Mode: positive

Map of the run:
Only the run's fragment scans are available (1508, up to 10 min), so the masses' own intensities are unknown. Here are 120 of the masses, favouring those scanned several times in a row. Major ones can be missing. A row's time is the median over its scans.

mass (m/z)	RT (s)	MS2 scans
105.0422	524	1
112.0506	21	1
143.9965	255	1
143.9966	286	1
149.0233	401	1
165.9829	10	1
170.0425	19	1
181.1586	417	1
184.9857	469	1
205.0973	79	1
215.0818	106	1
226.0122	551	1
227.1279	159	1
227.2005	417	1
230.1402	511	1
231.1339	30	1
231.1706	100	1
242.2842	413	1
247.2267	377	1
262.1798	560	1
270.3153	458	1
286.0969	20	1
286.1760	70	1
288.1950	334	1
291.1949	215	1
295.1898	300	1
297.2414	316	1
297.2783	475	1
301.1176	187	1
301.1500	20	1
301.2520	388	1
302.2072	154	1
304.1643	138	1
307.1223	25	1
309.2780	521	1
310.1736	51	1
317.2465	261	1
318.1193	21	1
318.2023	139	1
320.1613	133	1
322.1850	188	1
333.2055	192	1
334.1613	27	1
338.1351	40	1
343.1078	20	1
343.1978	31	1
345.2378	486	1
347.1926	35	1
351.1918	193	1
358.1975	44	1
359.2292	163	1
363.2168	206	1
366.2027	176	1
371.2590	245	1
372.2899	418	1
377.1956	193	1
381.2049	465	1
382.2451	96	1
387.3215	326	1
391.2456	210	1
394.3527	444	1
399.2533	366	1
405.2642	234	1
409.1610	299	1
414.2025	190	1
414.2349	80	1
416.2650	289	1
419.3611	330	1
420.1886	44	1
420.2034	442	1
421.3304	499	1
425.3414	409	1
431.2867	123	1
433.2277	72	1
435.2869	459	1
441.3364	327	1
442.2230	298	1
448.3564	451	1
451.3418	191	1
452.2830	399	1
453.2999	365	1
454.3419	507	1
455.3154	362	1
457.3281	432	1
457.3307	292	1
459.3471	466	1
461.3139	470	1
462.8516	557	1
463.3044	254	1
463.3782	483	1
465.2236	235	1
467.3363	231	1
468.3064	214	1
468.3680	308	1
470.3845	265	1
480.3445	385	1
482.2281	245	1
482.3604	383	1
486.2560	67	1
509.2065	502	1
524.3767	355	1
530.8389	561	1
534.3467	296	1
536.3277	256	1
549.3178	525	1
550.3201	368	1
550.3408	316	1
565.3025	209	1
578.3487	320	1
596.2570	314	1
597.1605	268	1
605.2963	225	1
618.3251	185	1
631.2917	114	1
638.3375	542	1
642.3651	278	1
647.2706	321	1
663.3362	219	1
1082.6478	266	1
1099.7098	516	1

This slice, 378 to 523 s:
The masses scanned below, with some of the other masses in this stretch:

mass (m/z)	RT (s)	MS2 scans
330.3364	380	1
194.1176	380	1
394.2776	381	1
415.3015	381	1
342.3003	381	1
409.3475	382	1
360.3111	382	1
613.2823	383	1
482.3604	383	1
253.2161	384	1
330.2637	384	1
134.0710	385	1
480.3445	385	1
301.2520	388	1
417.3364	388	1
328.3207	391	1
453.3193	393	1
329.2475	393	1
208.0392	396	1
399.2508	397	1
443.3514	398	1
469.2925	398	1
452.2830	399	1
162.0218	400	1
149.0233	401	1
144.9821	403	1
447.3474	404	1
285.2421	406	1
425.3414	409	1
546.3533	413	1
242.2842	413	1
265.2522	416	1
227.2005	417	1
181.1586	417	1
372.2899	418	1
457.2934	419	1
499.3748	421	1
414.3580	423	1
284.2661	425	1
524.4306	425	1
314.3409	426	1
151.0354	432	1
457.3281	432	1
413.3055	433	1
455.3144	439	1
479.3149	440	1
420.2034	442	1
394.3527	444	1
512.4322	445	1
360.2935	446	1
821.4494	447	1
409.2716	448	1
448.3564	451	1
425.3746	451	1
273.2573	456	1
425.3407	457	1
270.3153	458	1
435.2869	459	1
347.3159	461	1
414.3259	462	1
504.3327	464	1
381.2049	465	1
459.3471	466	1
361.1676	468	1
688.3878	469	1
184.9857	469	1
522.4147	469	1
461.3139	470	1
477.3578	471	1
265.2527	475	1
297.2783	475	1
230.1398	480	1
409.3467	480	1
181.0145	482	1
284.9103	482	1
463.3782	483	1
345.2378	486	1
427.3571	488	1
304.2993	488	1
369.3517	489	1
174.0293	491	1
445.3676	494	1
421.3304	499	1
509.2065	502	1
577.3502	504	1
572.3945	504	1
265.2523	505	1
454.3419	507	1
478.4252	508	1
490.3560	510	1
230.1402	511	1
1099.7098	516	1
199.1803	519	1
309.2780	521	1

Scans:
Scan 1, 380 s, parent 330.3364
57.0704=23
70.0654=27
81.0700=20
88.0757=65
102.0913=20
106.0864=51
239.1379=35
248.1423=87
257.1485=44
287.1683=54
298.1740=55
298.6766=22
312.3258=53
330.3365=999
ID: Best ion formula, uncertain: C20H44NO2+.

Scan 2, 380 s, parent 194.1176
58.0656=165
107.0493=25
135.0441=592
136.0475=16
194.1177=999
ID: [M]+ of C11H16NO2; best candidate, uncertain: (4-carboxyphenyl)methyl-trimethylazanium, C[N+](C)(C)Cc1ccc(C(=O)O)cc1. (p = 0.58).
Peak assignments: 58.0656: C3H8N+ | 107.0493: C7H7O+ | 135.0441: C8H7O2+ | 194.1177: C11H16NO2+ precursor
Candidates for C11H16NO2 [M]+, with the chance of each: (4-carboxyphenyl)methyl-trimethylazanium, C[N+](C)(C)Cc1ccc(C(=O)O)cc1: 0.58 | (3-carboxyphenyl)methyl-trimethylazanium, C[N+](C)(C)Cc1cccc(C(=O)O)c1: 0.06 | other: 0.36

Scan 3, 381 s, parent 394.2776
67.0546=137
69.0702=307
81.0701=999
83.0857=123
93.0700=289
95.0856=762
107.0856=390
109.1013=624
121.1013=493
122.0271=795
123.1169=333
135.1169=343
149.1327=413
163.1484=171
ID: [M+H]+ of C23H39NO2S; best candidate, uncertain: S-geranylgeranyl-cysteine, CC(C)=CCCC(C)=CCCC(C)=CCCC(C)=CCSCC(N)C(=O)O. (p = 0.59). Class: Prenol lipids.
Peak assignments: 67.0546: C5H7+ | 69.0702: C5H9+ | 81.0701: C6H9+ | 83.0857: C6H11+ | 93.0700: C7H9+ | 95.0856: C7H11+ | 107.0856: C8H11+ | 109.1013: C8H13+ | 121.1013: C9H13+ | 122.0271: C3H8NO2S+ | 123.1169: C9H15+ | 135.1169: C10H15+ | 149.1327: C11H17+ | 163.1484: C12H19+
Candidates for C23H39NO2S [M+H]+, with the chance of each: S-geranylgeranyl-cysteine, CC(C)=CCCC(C)=CCCC(C)=CCCC(C)=CCSCC(N)C(=O)O: 0.59 | CC(C)=CCCC(C)=CCC(C=C(C)CCC=C(C)C)SCC(N)C(=O)O: 0.06 | CC(C)=CCCC(C)=CCCC(C)=CCCC(C)=CCNC(CS)C(=O)O: 0.05 | CC(C)=CCCC(C)=CCCC(C)=CCCC(C)=CCOC(=O)C(N)CS: 0.03 | other: 0.27

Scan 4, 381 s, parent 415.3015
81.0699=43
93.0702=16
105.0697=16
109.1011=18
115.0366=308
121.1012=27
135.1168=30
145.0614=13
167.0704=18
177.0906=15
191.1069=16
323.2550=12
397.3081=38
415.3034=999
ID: Low-mass fragments fit 135.1168 C10H15+, 121.1012 C9H13+, 109.1011 C8H13+, 105.0697 C8H9+, 93.0702 C7H9+, 81.0699 C6H9+.

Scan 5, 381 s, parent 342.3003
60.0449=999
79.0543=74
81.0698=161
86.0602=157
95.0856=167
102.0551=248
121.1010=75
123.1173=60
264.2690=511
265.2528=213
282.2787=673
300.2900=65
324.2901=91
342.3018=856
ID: Ion formula C20H40NO3+; adduct and structure open. (p = 1.00).
Peak assignments: 60.0449: C2H6NO+ | 79.0543: C6H7+ | 81.0698: C6H9+ | 86.0602: C4H8NO+ | 95.0856: C7H11+ | 102.0551: C4H8NO2+ | 121.1010: C9H13+ | 123.1173: C9H15+ | 264.2690: C18H34N+ | 265.2528: C18H33O+ | 282.2787: C18H36NO+ | 300.2900: C18H38NO2+ | 324.2901: C20H38NO2+ | 342.3018: C20H40NO3+ precursor

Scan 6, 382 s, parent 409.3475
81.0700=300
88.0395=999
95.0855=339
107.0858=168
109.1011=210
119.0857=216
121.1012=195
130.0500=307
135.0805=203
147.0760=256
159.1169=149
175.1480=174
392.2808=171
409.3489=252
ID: Ion formula C29H45O+; adduct and structure open. A better scan would help confirm this. (p = 0.91).
Peak assignments: 81.0700: C6H9+ | 95.0855: C7H11+ | 107.0858: C8H11+ | 109.1011: C8H13+ | 119.0857: C9H11+ | 121.1012: C9H13+ | 135.0805: C9H11O+ | 159.1169: C12H15+ | 175.1480: C13H19+ | 409.3489: C29H45O+ precursor

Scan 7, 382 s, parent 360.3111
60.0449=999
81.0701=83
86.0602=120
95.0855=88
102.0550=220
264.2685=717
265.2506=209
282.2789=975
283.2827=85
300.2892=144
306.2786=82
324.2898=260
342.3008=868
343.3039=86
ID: [M+H]+ of Cer 20:0;O3, C20H41NO4; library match, given at the level the spectrum supports. Compound class: ceramide.
Peak assignments: 60.0449: C2H6NO+ | 81.0701: C6H9+ | 86.0602: C4H8NO+ | 95.0855: C7H11+ | 102.0550: C4H8NO2+ | 264.2685: C18H34N+ | 282.2789: C18H36NO+ | 300.2892: C18H38NO2+ | 306.2786: C20H36NO+ | 324.2898: C20H38NO2+ | 342.3008: C20H40NO3+

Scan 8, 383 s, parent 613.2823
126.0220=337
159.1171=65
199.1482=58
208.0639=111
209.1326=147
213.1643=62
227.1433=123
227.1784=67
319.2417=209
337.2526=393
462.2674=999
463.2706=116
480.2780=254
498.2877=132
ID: Tentatively 3-Sulfocholyltaurine, CC(CCC(=O)NCCS(=O)(=O)O)C1CCC2C3C(O)CC4CC(OS(=O)(=O)O)CCC4(C)C3CC(O)C12C or a related isomer (C26H45NO10S2, [M+NH4]+). (p = 0.52).
Peak assignments: 126.0220: C2H8NO3S+ | 159.1171: C12H15+ | 199.1482: C15H19+ | 208.0639: C7H14NO4S+ | 213.1643: C16H21+ | 227.1433: C16H19O+
Candidates for C26H45NO10S2 [M+NH4]+, with the chance of each: 3-Sulfocholyltaurine, CC(CCC(=O)NCCS(=O)(=O)O)C1CCC2C3C(O)CC4CC(OS(=O)(=O)O)CCC4(C)C3CC(O)C12C: 0.28 | CC(CCC(=O)NCCS(=O)(=O)O)C1CCC2C3C(OS(=O)(=O)O)CC4CC(O)CCC4(C)C3CC(O)C12C: 0.14 | CC(CCC(=O)NCCS(=O)(=O)O)C1CCC2C3C(O)CC4CC(O)CCC4(C)C3CC(OS(=O)(=O)O)C12C (in silico): 0.03 | other: 0.55

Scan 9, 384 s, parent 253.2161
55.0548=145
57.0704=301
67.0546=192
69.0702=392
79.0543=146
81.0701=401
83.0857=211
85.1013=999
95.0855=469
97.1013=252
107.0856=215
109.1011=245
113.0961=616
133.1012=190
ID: [M+H-H2O]+ of C16H30O3; best candidate, uncertain: 10-keto palmitic acid, CCCCCCC(=O)CCCCCCCCC(=O)O. (p = 0.58).
Peak assignments: 55.0548: C4H7+ | 57.0704: C4H9+ | 67.0546: C5H7+ | 69.0702: C5H9+ | 79.0543: C6H7+ | 81.0701: C6H9+ | 83.0857: C6H11+ | 85.1013: C6H13+ | 95.0855: C7H11+ | 97.1013: C7H13+ | 107.0856: C8H11+ | 109.1011: C8H13+ | 113.0961: C7H13O+ | 133.1012: C10H13+
Candidates for C16H30O3 [M+H-H2O]+, with the chance of each: 10-keto palmitic acid, CCCCCCC(=O)CCCCCCCCC(=O)O: 0.58 | other: 0.42

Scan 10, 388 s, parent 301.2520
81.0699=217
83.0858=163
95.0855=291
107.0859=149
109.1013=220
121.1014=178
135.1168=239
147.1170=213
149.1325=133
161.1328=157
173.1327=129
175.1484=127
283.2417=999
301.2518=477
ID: Ion formula C21H33O+; adduct and structure open. (p = 1.00). Class: Steroids and steroid derivatives.
Peak assignments: 81.0699: C6H9+ | 83.0858: C6H11+ | 95.0855: C7H11+ | 107.0859: C8H11+ | 109.1013: C8H13+ | 121.1014: C9H13+ | 135.1168: C10H15+ | 147.1170: C11H15+ | 149.1325: C11H17+ | 161.1328: C12H17+ | 173.1327: C13H17+ | 175.1484: C13H19+ | 283.2417: C21H31+ | 301.2518: C21H33O+ precursor

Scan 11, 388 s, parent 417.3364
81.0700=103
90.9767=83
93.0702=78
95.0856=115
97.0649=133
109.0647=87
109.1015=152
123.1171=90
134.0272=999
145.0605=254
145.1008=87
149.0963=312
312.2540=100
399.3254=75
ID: Ion C27H45O3+, likely [M+H]+ of C27H44O3; structure open. Much of the strong signal is not assigned to this ion.

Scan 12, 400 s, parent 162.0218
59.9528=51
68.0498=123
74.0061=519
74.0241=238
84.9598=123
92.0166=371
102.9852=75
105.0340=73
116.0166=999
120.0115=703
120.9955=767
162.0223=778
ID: Ion formula C5H8NO3S+; adduct and structure open. May be an in-source fragment. (p = 1.00).
Peak assignments: 68.0498: C4H6N+ | 74.0061: C2H4NS+ | 74.0241: C2H4NO2+ | 92.0166: C2H6NOS+ | 102.9852: C3H3O2S+ | 116.0166: C4H6NOS+ | 120.0115: C3H6NO2S+ | 120.9955: C3H5O3S+ | 162.0223: C5H8NO3S+ precursor

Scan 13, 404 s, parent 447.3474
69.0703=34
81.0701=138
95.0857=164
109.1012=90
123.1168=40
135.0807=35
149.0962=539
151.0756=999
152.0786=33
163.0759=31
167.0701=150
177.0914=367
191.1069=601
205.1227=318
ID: Tentatively 13'-Carboxy-gamma-tocopherol, Cc1c(O)cc2c(c1C)OC(C)(CCCC(C)CCCC(C)CCCC(C)C(=O)O)CC2 or a related isomer (C28H46O4, [M+H]+). (p = 0.57). Class: Prenol lipids.
Peak assignments: 81.0701: C6H9+ | 95.0857: C7H11+ | 109.1012: C8H13+ | 149.0962: C10H13O+ | 151.0756: C9H11O2+ | 167.0701: C9H11O3+ | 177.0914: C11H13O2+ | 191.1069: C12H15O2+ | 205.1227: C13H17O2+

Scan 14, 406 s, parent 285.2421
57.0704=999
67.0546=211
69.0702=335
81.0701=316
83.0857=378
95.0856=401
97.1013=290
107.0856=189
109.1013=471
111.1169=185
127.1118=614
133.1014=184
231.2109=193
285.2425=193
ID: Level 3: related to FA 18:2;O, with -C (-12.0000 Da). Likely C17H32O3, observed as [M+H]+. The scaffold is a hypothesis.
Peak assignments: 57.0704: C4H9+ | 67.0546: C5H7+ | 69.0702: C5H9+ | 81.0701: C6H9+ | 83.0857: C6H11+ | 95.0856: C7H11+ | 97.1013: C7H13+ | 107.0856: C8H11+ | 109.1013: C8H13+ | 111.1169: C8H15+ | 127.1118: C8H15O+ | 133.1014: C10H13+ | 231.2109: C17H27+ | 285.2425: C17H33O3+ precursor

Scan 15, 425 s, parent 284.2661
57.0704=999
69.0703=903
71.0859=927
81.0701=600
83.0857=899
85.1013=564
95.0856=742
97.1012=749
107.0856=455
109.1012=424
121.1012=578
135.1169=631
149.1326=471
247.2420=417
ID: Best ion formula, uncertain: C18H35O2+. What was isolated is the M+1 isotope of that ion. (p = 0.62)

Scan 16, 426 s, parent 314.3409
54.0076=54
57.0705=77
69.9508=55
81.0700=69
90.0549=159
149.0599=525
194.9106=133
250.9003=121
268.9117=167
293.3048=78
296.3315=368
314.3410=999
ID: Precursor loses H2O to 296.3315. Low-mass fragments fit 90.0549 C3H8NO2+, 81.0700 C6H9+, 57.0705 C4H9+.

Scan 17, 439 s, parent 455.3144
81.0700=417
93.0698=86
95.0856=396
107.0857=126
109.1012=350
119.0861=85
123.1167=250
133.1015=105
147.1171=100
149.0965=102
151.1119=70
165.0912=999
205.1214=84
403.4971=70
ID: Tentatively 13'-carboxy-alpha-tocotrienol, CC(=CCCC(C)=CCCC1(C)CCc2c(C)c(O)c(C)c(C)c2O1)CCC=C(C)C(=O)O or a related isomer (C29H42O4, [M+H]+). (p = 0.51). Class: Prenol lipids.
Peak assignments: 81.0700: C6H9+ | 93.0698: C7H9+ | 95.0856: C7H11+ | 107.0857: C8H11+ | 109.1012: C8H13+ | 119.0861: C9H11+ | 123.1167: C9H15+ | 133.1015: C10H13+ | 147.1171: C11H15+ | 149.0965: C10H13O+ | 151.1119: C10H15O+ | 165.0912: C10H13O2+ | 205.1214: C13H17O2+
Candidates for C29H42O4 [M+H]+, with the chance of each: 13'-carboxy-alpha-tocotrienol, CC(=CCCC(C)=CCCC1(C)CCc2c(C)c(O)c(C)c(C)c2O1)CCC=C(C)C(=O)O: 0.36 | CC(=CCCC1(C)CCc2cc(O)c(C)c(C)c2O1)CCC=C(C)CC(C)C=C(C)C(=O)O: 0.07 | other: 0.57

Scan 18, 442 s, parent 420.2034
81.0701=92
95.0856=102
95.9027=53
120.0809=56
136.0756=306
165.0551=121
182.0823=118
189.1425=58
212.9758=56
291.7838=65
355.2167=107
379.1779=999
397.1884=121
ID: Low-mass fragments fit 120.0809 C8H10N+, 95.0856 C7H11+, 81.0701 C6H9+.

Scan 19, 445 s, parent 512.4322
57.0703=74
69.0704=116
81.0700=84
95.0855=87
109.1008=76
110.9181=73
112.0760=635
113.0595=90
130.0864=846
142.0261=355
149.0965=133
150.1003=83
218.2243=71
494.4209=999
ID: Formula C30H57NO5 ([M+H]+), rings plus double bonds: 3. No structure assigned.
Peak assignments: 57.0703: C4H9+ | 69.0704: C5H9+ | 81.0700: C6H9+ | 95.0855: C7H11+ | 109.1008: C8H13+ | 112.0760: C6H10NO+ | 113.0595: C6H9O2+ | 130.0864: C6H12NO2+ | 142.0261: C6H6O4+• | 149.0965: C10H13O+ | 494.4209: C30H56NO4+

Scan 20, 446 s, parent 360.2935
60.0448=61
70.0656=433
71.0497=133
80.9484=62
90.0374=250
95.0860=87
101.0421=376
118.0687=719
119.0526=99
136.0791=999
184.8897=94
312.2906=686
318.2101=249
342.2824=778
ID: Ion C20H42NO2S+, likely [M+H]+ of C20H41NO2S; structure open. (p = 0.98).
Peak assignments: 60.0448: C2H6NO+ | 70.0656: C4H8N+ | 71.0497: C4H7O+ | 90.0374: C3H8NS+ | 95.0860: C7H11+ | 101.0421: C5H9S+ | 118.0687: C5H12NS+ | 119.0526: C5H11OS+ | 136.0791: C5H14NOS+ | 312.2906: C19H38NO2+ | 342.2824: C20H40NOS+

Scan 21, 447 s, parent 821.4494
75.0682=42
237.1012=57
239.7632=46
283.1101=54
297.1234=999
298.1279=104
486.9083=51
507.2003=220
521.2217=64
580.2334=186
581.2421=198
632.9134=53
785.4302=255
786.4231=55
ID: Ion C48H61N4O8+, likely [M+H]+ of C48H60N4O8; structure open. (p = 0.86).
Peak assignments: 237.1012: C15H13N2O+ | 297.1234: C17H17N2O3+ | 507.2003: C29H31O8+ | 580.2334: C35H34NO7+ | 581.2421: C33H33N4O6+ | 785.4302: C48H57N4O6+

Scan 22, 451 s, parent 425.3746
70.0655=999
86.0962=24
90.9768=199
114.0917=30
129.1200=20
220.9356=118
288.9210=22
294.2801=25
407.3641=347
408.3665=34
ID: Best ion formula, uncertain: C25H49N2O3+. (p = 0.60).
Peak assignments: 70.0655: C4H8N+ | 407.3641: C25H47N2O2+

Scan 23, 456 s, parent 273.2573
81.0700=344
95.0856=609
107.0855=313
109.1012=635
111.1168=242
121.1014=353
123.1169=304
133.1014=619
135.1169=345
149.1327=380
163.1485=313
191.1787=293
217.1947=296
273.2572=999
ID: Ion formula C20H33+; adduct and structure open. (p = 1.00).
Peak assignments: 81.0700: C6H9+ | 95.0856: C7H11+ | 107.0855: C8H11+ | 109.1012: C8H13+ | 111.1168: C8H15+ | 121.1014: C9H13+ | 123.1169: C9H15+ | 133.1014: C10H13+ | 135.1169: C10H15+ | 149.1327: C11H17+ | 163.1485: C12H19+ | 191.1787: C14H23+ | 217.1947: C16H25+ | 273.2572: C20H33+ precursor

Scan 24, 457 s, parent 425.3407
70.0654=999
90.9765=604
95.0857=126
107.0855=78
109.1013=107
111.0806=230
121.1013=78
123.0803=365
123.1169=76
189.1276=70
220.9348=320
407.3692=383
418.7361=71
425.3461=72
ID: Low-mass fragments fit 123.1169 C9H15+, 121.1013 C9H13+, 111.0806 C7H11O+, 109.1013 C8H13+, 107.0855 C8H11+, 95.0857 C7H11+, 70.0654 C4H8N+. Commonly read as 70.0654 (proline immonium), though other structures fit.

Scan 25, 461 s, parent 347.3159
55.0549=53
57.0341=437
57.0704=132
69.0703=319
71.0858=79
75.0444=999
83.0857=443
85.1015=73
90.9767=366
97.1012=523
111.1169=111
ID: Ion C20H43O4+, likely [M+H]+ of C20H42O4; structure open. (p = 0.99).
Peak assignments: 55.0549: C4H7+ | 57.0341: C3H5O+ | 57.0704: C4H9+ | 69.0703: C5H9+ | 71.0858: C5H11+ | 75.0444: C3H7O2+ | 83.0857: C6H11+ | 85.1015: C6H13+ | 97.1012: C7H13+ | 111.1169: C8H15+
Candidates for C20H42O4 [M+H]+, with the chance of each: 3-(2-hydroxyheptadecoxy)propane-1,2-diol, CCCCCCCCCCCCCCCC(O)COCC(O)CO: 0.05 | 1-O-(2R-methoxy-hexadecyl)-glycerol, CCCCCCCCCCCCCCC(COCC(O)CO)OC: 0.05 | other: 0.90

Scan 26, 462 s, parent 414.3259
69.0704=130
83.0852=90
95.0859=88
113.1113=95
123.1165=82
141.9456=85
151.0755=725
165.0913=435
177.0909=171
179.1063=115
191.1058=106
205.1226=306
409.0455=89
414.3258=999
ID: Low-mass fragments fit 123.1165 C9H15+, 95.0859 C7H11+, 83.0852 C6H11+, 69.0704 C5H9+.

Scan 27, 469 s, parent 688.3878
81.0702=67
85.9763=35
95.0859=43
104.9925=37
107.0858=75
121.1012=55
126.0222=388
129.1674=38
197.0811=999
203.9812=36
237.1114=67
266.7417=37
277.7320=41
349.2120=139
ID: Low-mass fragments fit 121.1012 C9H13+, 107.0858 C8H11+, 81.0702 C6H9+.

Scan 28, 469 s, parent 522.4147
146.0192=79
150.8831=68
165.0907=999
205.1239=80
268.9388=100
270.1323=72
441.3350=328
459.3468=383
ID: Ion C31H56NO5+, likely [M+NH4]+ of C31H52O5; structure open. (p = 0.91). Class: Prenol lipids.
Peak assignments: 165.0907: C10H13O2+ | 441.3350: C29H45O3+ | 459.3468: C29H47O4+

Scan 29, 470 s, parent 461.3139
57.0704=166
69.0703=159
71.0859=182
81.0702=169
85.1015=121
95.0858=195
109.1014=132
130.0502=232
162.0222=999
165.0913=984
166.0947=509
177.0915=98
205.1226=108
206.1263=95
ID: Low-mass fragments fit 130.0502 C5H8NO3+, 109.1014 C8H13+, 95.0858 C7H11+, 85.1015 C6H13+, 81.0702 C6H9+, 71.0859 C5H11+, 69.0703 C5H9+, 57.0704 C4H9+.

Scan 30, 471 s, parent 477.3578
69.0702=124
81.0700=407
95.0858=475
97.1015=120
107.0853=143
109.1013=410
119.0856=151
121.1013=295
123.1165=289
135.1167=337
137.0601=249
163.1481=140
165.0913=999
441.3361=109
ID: Ion formula C29H49O5+; adduct and structure open. (p = 0.98). Class: Prenol lipids.
Peak assignments: 69.0702: C5H9+ | 81.0700: C6H9+ | 95.0858: C7H11+ | 97.1015: C7H13+ | 107.0853: C8H11+ | 109.1013: C8H13+ | 119.0856: C9H11+ | 121.1013: C9H13+ | 123.1165: C9H15+ | 135.1167: C10H15+ | 137.0601: C8H9O2+ | 163.1481: C12H19+ | 165.0913: C10H13O2+ | 441.3361: C29H45O3+

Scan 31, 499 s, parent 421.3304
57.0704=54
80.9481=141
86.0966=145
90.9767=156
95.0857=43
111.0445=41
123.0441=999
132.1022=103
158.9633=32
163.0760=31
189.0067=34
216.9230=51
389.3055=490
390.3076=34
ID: Precursor loses CH4O to 389.3055. Low-mass fragments fit 132.1022 C6H14NO2+, 86.0966 C5H12N+, 57.0704 C4H9+.

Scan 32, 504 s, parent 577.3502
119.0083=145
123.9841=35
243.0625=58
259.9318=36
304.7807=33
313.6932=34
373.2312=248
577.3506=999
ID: Best ion formula, uncertain: C34H50NaO6+. This ion alone may not settle the call.

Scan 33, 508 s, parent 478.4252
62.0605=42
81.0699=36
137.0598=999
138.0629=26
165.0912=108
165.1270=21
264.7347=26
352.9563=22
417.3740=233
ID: Best ion formula, uncertain: C30H56NO3+. (p = 0.77).
Peak assignments: 62.0605: C2H8NO+ | 137.0598: C8H9O2+ | 165.0912: C10H13O2+ | 417.3740: C28H49O2+

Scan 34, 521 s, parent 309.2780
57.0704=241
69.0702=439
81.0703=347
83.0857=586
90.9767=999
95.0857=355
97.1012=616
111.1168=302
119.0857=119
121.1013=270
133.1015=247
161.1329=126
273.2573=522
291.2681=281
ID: Ion formula C20H37O2+; adduct and structure open. (p = 1.00). Class: Fatty Acyls.
Peak assignments: 57.0704: C4H9+ | 69.0702: C5H9+ | 81.0703: C6H9+ | 83.0857: C6H11+ | 95.0857: C7H11+ | 97.1012: C7H13+ | 111.1168: C8H15+ | 119.0857: C9H11+ | 121.1013: C9H13+ | 133.1015: C10H13+ | 161.1329: C12H17+ | 273.2573: C20H33+ | 291.2681: C20H35O+

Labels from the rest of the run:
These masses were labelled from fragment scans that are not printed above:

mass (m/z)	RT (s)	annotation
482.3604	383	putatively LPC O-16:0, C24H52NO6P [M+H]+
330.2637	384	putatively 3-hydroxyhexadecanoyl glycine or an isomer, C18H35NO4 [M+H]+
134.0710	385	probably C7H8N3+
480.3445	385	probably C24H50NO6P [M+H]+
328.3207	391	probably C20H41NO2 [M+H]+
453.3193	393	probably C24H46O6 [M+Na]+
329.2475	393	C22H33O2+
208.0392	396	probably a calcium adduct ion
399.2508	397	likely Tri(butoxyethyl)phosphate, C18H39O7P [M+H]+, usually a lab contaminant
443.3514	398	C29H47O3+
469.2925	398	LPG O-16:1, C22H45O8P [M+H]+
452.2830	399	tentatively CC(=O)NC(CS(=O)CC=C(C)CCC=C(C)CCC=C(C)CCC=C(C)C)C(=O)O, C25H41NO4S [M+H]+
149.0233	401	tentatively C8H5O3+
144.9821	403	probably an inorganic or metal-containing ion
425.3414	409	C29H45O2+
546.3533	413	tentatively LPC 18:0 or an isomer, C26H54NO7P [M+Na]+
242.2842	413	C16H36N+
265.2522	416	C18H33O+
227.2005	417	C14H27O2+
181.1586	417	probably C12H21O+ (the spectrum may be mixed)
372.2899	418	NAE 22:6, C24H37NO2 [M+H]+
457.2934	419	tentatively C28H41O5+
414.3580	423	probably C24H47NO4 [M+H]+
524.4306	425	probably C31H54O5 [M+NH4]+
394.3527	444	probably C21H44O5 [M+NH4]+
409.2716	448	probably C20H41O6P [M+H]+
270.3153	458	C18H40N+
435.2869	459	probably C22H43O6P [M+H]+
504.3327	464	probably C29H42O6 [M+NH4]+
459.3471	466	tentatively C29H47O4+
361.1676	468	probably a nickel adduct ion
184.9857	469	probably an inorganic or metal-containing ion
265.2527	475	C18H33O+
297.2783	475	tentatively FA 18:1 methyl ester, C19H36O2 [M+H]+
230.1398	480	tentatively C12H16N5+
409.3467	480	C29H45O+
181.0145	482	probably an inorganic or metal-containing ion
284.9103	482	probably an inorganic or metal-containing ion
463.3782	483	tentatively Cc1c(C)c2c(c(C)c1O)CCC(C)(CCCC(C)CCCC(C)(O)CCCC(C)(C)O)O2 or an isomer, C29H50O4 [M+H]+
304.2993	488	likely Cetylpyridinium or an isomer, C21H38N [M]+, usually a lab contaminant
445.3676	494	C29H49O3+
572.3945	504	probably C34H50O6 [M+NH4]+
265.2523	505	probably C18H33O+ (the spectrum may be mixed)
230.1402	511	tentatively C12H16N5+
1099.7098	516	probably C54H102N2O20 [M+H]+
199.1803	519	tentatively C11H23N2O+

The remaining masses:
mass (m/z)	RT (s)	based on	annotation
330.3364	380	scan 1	tentatively C20H44NO2+
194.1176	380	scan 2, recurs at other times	tentatively (4-carboxyphenyl)methyl-trimethylazanium, C11H16NO2 [M]+, usually a lab contaminant (perhaps background, or a peak's tail)
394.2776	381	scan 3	tentatively S-geranylgeranyl-cysteine, C23H39NO2S [M+H]+
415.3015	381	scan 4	unlabelled
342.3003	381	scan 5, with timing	probably [M+H-H2O]+ of the molecule that gives 360.3111 (putatively Cer 20:0;O3)
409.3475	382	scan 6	probably C29H45O+
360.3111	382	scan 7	putatively Cer 20:0;O3, C20H41NO4 [M+H]+
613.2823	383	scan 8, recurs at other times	tentatively 3-Sulfocholyltaurine or an isomer, C26H45NO10S2 [M+NH4]+ (perhaps background, or a peak's tail)
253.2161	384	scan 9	tentatively 10-keto palmitic acid, C16H30O3 [M+H-H2O]+
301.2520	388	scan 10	C21H33O+
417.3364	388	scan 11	probably C27H44O3 [M+H]+ (the spectrum may be mixed)
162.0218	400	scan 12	C5H8NO3S+
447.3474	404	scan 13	tentatively 13'-Carboxy-gamma-tocopherol or an isomer, C28H46O4 [M+H]+
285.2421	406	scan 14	probably C17H32O3 [M+H]+
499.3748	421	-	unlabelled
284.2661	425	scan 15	perhaps an isotope peak of C18H35O2+
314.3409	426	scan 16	unlabelled
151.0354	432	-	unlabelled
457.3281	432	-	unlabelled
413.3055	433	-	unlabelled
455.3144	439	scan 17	tentatively 13'-carboxy-alpha-tocotrienol or an isomer, C29H42O4 [M+H]+
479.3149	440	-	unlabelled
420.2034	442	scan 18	unlabelled
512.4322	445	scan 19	probably C30H57NO5 [M+H]+
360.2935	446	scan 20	probably C20H41NO2S [M+H]+
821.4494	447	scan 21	probably C48H60N4O8 [M+H]+
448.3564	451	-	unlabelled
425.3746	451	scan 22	tentatively C25H49N2O3+
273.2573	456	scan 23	C20H33+
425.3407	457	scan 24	unlabelled
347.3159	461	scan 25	probably C20H42O4 [M+H]+
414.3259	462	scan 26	unlabelled
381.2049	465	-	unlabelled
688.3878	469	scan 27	unlabelled
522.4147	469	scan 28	probably C31H52O5 [M+NH4]+
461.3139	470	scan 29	unlabelled
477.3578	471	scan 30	C29H49O5+
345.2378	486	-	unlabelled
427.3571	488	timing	probably [M+H-2H2O]+ of the molecule that gives 463.3782 (C29H50O4)
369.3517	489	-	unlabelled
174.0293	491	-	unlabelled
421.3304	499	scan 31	unlabelled
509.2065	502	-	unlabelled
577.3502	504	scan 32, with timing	probably [M+Na]+ of the molecule that gives 572.3945 (C34H50O6)
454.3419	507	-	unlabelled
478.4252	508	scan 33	tentatively C30H56NO3+
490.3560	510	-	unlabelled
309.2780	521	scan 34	C20H37O2+

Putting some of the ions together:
- At 382 s, 2 masses probably come from one molecule, putatively Cer 20:0;O3 (C20H41NO4): 360.3111 [M+H]+ and 342.3003 [M+H-H2O]+.
- At 483 s, 2 masses probably come from one molecule, tentatively Cc1c(C)c2c(c(C)c1O)CCC(C)(CCCC(C)CCCC(C)(O)CCCC(C)(C)O)O2 or an isomer (C29H50O4): 463.3782 [M+H]+ and 427.3571 [M+H-2H2O]+.
- At 504 s, 2 masses probably come from one molecule, C34H50O6: 572.3945 [M+NH4]+ and 577.3502 [M+Na]+.